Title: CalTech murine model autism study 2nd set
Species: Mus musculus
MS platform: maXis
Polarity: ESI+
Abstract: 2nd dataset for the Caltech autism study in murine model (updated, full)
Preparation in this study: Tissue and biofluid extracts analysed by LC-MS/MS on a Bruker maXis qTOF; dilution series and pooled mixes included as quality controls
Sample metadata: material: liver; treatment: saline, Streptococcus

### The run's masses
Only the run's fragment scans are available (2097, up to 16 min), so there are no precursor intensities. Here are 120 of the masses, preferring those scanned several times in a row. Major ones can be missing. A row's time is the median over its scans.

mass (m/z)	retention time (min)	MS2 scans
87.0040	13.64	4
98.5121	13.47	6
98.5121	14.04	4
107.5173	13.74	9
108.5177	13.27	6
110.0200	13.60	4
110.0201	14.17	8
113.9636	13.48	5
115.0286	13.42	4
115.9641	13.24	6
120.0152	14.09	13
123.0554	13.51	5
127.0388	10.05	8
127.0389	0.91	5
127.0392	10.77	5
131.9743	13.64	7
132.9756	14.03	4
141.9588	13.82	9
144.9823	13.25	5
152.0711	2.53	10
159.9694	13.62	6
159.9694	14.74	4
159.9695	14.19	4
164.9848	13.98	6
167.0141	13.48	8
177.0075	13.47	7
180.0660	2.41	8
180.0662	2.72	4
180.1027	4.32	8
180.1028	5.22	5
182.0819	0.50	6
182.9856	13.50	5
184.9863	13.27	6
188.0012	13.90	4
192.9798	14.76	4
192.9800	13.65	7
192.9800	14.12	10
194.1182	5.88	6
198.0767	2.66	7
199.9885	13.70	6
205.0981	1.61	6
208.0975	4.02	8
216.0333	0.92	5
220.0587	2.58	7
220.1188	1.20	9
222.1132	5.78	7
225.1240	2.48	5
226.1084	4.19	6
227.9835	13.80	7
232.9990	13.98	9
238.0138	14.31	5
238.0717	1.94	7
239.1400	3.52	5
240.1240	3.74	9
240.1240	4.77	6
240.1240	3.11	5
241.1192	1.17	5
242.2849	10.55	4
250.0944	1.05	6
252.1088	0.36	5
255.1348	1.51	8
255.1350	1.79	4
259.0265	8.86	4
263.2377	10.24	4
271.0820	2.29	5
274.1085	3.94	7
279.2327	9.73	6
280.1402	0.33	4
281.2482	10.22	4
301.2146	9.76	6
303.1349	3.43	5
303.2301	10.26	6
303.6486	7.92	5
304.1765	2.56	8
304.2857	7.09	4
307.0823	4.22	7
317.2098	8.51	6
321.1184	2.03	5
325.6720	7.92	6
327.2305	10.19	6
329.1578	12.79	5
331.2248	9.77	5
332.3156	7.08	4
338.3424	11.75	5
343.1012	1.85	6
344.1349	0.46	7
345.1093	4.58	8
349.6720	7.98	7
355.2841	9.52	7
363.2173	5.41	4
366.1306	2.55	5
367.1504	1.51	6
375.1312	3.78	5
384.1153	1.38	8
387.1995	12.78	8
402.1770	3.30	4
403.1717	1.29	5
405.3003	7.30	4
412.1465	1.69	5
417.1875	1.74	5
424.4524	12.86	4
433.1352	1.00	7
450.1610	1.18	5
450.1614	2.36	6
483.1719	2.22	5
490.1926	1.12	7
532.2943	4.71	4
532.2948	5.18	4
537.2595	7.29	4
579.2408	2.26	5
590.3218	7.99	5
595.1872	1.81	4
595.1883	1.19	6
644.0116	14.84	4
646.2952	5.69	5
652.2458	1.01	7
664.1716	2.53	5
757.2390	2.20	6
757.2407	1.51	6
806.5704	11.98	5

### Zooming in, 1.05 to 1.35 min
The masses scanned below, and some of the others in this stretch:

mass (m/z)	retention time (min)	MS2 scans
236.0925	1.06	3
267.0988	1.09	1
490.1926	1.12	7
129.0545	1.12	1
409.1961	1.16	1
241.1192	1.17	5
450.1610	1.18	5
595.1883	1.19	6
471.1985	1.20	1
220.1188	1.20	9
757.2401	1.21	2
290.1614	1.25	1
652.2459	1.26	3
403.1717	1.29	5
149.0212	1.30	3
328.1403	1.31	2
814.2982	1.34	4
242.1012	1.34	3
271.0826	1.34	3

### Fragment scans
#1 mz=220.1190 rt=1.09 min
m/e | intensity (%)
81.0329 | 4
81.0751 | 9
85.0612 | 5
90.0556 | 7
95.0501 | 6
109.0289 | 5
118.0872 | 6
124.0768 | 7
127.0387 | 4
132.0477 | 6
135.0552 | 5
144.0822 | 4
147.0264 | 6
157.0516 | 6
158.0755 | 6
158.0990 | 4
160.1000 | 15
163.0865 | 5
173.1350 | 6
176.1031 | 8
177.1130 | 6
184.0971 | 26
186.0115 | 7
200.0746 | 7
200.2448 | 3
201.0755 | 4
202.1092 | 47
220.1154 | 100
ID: Losses from the precursor: H2O to 202.1092, 2 H2O to 184.0971, HNCO to 177.1130. By mass alone: 118.0872 C5H12NO2+, 90.0556 C3H8NO2+.

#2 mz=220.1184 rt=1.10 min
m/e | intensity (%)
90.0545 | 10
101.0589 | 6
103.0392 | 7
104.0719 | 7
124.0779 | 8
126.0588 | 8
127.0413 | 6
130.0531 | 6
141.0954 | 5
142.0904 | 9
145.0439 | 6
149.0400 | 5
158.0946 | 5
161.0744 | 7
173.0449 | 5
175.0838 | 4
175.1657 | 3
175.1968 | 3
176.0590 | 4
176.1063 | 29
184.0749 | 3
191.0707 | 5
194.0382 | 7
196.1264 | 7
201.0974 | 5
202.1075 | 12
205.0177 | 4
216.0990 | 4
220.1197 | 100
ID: Peaks explained: 202.1075 C9H16NO4+, 103.0392 C4H7O3+, 90.0545 C3H8NO2+. Ion formula probably C9H18NO5+.

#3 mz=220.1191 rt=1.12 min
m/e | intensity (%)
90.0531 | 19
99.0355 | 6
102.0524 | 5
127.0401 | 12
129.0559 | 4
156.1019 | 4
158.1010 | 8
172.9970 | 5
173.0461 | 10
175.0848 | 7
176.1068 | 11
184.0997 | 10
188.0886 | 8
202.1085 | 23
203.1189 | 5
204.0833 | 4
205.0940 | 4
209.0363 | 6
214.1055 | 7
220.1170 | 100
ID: Peaks explained: 202.1085 C9H16NO4+, 129.0559 C6H9O3+, 127.0401 C6H7O3+. Likely formula C9H17NO5 ([M+H]+, ion C9H18NO5+).

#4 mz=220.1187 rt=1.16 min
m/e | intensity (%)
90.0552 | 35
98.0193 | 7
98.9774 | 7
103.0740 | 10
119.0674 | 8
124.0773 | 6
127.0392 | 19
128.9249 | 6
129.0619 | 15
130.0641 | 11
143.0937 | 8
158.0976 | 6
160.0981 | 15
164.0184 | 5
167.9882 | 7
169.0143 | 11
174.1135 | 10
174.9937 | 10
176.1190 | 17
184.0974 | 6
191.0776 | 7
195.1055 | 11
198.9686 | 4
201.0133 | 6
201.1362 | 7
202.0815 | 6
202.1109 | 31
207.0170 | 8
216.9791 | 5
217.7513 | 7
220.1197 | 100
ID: Fragments: 160.0981 C7H14NO3+, 127.0392 C6H7O3+, 90.0552 C3H8NO2+. [M+H]+ of C9H17NO5; best candidate, uncertain: pantothenic acid, CC(C)(CO)C(O)C(=O)NCCC(=O)O.

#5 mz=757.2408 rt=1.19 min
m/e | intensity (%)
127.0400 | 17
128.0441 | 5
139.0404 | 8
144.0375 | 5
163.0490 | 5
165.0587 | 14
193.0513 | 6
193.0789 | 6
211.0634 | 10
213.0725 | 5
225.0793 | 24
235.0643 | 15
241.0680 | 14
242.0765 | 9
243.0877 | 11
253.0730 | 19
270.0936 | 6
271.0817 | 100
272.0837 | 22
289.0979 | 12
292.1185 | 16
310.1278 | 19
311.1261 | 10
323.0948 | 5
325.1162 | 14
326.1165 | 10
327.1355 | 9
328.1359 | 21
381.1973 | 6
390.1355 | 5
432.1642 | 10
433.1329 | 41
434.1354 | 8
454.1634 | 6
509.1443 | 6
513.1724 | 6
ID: Fragment formulas: 433.1329 C18H25O12+, 325.1162 C12H21O10+, 271.0817 C12H15O7+, 253.0730 C12H13O6+, 243.0877 C11H15O6+, 127.0400 C6H7O3+. Ion formula probably C30H45O22+.

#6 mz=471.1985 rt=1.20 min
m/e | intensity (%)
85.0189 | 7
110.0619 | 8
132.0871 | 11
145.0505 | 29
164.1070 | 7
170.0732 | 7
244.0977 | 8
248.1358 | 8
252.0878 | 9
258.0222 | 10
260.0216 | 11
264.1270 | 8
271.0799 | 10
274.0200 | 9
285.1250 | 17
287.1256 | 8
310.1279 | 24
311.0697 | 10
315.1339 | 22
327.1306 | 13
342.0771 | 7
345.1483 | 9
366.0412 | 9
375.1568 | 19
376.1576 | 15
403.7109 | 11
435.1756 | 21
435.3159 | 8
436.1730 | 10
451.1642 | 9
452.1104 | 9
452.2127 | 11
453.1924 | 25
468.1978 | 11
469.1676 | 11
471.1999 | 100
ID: Losses from the precursor: 2 H2O to 435.1756.

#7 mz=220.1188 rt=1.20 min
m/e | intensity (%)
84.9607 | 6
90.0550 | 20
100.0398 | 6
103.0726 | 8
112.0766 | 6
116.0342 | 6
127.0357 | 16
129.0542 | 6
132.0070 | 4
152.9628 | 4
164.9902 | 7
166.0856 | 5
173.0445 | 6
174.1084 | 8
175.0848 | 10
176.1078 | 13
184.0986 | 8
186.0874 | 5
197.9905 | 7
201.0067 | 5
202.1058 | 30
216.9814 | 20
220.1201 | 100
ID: Peaks explained: 184.0986 C9H14NO3+, 100.0398 C4H6NO2+, 90.0550 C3H8NO2+. Likely formula C9H17NO5 ([M+H]+, ion C9H18NO5+).

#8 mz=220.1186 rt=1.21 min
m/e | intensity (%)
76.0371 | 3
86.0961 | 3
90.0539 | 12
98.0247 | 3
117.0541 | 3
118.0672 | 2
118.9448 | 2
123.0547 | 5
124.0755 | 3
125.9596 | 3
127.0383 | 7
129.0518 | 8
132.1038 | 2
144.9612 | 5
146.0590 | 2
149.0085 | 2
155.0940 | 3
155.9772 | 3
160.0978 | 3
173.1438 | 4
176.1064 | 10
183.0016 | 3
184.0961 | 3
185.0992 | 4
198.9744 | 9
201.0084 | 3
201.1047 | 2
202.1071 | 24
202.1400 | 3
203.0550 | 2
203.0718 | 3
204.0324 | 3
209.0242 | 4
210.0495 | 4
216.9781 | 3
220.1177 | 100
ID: Peaks explained: 202.1071 C9H16NO4+, 127.0383 C6H7O3+, 124.0755 C7H10NO+. Ion formula probably C9H18NO5+.

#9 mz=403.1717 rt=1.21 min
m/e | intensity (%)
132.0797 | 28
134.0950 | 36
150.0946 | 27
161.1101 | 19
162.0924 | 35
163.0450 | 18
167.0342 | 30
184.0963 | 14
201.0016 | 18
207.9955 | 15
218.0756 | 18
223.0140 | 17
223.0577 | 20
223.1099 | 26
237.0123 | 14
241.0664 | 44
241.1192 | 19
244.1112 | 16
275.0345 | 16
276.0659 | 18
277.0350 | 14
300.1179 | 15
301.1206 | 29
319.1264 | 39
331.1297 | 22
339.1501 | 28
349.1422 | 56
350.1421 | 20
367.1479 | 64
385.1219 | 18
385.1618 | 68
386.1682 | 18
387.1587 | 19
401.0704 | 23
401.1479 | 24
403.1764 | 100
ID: Losses from the precursor: H2O to 385.1618, 3 H2O to 349.1422, C6H10O5 to 241.1192, C6H12O6 to 223.1099.

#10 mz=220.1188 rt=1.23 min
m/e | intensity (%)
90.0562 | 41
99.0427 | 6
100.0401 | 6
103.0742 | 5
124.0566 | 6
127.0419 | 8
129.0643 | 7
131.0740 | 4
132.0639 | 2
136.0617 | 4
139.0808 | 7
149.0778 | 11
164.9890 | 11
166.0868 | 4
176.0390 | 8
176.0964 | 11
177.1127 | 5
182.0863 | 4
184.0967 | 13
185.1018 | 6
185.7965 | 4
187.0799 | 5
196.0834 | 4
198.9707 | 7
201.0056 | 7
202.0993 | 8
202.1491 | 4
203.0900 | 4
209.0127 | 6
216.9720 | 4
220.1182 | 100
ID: Assigned ions: 184.0967 C9H14NO3+, 177.1127 C8H17O4+, 100.0401 C4H6NO2+, 90.0562 C3H8NO2+. [M+H]+ of C9H17NO5; best candidate, uncertain: pantothenic acid, CC(C)(CO)C(O)C(=O)NCCC(=O)O.

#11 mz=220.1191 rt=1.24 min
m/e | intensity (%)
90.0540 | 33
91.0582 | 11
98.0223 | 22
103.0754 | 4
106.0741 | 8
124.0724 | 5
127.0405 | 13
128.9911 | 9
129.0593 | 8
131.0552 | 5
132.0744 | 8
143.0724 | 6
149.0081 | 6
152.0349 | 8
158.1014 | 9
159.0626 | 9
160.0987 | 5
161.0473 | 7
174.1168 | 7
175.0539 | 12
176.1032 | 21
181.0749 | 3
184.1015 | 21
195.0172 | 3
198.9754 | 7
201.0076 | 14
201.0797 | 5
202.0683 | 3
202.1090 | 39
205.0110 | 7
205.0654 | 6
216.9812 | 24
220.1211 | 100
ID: Losses from the precursor: H2O to 202.1090, C2H4O2 to 160.0987.

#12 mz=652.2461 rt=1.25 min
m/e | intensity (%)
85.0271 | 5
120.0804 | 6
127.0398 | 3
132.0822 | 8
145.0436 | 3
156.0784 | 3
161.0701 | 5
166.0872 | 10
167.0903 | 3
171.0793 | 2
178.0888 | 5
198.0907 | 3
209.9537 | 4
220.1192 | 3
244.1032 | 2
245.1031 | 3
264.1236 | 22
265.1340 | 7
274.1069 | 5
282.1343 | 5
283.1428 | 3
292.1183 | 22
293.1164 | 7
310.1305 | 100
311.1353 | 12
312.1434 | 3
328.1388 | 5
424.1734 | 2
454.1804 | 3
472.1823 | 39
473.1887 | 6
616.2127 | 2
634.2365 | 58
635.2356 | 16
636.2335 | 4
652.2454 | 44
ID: Fragments: 634.2365 C27H40NO16+, 310.1305 C15H20NO6+. Likely formula C27H41NO17 ([M+H]+, ion C27H42NO17+).

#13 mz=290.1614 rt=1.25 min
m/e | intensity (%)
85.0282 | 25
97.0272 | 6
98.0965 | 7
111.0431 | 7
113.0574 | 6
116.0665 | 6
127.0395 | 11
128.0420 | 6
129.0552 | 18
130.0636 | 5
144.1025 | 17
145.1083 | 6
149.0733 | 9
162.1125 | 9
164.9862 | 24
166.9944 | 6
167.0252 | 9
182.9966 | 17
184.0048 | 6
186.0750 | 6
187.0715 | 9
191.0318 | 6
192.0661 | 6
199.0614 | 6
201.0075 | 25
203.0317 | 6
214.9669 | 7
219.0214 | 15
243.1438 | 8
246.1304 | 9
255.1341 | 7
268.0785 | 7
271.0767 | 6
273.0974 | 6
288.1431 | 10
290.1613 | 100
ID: Fragments: 144.1025 C7H14NO2+, 129.0552 C6H9O3+, 127.0395 C6H7O3+, 85.0282 C4H5O2+. CAR 6:1;O2, C13H23NO6, [M+H]+; acylcarnitine by its class-specific fragments.

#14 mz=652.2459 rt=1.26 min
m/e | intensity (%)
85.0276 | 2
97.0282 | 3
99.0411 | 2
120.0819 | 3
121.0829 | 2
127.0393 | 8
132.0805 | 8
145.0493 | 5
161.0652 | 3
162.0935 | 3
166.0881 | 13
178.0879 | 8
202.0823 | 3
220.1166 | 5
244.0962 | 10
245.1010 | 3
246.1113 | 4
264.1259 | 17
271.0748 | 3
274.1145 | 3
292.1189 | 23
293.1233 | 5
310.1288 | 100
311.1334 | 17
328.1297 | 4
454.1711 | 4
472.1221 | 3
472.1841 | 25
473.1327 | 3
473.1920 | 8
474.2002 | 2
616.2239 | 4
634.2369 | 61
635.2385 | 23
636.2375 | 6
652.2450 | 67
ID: Fragment formulas: 634.2369 C27H40NO16+, 310.1288 C15H20NO6+. Likely formula C27H41NO17 ([M+H]+, ion C27H42NO17+).

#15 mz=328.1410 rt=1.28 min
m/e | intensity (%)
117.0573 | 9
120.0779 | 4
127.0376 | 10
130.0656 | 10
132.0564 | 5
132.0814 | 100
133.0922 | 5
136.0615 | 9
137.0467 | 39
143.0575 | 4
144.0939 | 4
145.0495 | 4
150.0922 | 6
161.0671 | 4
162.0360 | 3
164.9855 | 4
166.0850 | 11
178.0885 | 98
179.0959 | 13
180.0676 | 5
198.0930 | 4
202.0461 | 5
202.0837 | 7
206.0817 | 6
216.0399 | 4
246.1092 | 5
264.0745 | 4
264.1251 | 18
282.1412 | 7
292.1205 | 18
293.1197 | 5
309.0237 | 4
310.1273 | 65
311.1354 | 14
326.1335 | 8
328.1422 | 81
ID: Likely formula C15H21NO7 ([M+H]+, ion C15H22NO7+). This scan alone may not settle the call.

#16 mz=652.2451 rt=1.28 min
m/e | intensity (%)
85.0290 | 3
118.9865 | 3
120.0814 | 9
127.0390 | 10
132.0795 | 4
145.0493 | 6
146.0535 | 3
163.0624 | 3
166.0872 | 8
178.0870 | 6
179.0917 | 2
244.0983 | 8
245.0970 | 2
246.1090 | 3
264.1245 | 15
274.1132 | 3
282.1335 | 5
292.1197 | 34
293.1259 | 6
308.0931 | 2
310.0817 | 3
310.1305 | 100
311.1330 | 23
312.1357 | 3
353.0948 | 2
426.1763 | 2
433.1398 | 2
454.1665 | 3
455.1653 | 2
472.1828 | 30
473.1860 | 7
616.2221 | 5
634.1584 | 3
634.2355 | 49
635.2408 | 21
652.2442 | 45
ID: Likely formula C27H41NO17 ([M+H]+, ion C27H42NO17+).

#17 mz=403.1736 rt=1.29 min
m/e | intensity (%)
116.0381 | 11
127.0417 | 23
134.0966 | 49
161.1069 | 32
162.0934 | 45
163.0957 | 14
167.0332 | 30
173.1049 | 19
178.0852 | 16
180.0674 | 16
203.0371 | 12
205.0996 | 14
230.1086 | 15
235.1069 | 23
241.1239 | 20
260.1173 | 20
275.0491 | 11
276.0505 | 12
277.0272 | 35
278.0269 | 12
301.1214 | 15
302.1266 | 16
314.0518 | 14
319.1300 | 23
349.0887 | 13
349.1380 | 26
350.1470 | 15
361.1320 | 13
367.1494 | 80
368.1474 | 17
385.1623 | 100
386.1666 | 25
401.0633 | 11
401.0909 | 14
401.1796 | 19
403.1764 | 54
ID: Candidate ion formulas, none certain: C17H27N2O9+, score 0.11. Losses from the precursor: H2O to 385.1623. By mass alone: 134.0966 C9H12N+.

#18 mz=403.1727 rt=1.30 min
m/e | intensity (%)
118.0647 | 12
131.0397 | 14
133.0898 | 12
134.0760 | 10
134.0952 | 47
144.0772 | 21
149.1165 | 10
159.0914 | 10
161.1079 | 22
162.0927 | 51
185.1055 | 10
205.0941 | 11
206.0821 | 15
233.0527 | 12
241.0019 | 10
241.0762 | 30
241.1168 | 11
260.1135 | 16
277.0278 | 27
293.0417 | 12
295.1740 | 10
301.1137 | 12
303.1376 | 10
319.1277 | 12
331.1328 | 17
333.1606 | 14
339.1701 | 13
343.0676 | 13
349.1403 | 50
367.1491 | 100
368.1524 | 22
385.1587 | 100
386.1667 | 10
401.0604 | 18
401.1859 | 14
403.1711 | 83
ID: Losses from the precursor: 3 H2O to 349.1403. By mass alone: 149.1165 C7H17O3+.

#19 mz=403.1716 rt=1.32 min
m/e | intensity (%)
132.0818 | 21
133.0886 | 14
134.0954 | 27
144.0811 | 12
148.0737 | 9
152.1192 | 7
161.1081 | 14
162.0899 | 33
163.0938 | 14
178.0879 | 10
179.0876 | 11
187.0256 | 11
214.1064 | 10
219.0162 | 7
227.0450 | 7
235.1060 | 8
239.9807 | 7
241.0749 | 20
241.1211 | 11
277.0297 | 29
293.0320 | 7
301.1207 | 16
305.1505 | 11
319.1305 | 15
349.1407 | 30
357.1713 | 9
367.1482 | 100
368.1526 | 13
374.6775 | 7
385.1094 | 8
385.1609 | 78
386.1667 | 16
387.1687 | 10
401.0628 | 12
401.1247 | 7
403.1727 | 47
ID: Candidate ion formulas, none certain: C17H27N2O9+, score 0.74. If right, neutral C17H26N2O9, [M+H]+. If C17H27N2O9+: peaks explained: 385.1609 C17H25N2O8+, 367.1482 C17H23N2O7+, 349.1407 C17H21N2O6+. Losses from the precursor: H2O to 385.1609, 3 H2O to 349.1407, C6H10O5 to 241.1211.

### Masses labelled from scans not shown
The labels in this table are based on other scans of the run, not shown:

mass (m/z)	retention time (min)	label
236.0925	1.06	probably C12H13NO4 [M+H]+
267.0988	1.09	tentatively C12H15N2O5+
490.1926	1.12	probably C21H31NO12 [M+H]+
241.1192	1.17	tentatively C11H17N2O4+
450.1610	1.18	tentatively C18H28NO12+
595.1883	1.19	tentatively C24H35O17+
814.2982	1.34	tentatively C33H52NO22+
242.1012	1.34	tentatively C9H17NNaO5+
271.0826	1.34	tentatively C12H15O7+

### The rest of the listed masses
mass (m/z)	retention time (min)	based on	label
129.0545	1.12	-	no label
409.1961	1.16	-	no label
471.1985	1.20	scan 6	no label
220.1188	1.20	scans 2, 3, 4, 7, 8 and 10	tentatively pantothenic acid, C9H17NO5 [M+H]+
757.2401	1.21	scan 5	tentatively C30H45O22+
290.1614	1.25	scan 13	CAR 6:1;O2, C13H23NO6 [M+H]+
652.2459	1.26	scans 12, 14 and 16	probably C27H41NO17 [M+H]+
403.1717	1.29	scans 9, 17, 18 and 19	no label
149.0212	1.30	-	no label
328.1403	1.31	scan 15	probably C15H21NO7 [M+H]+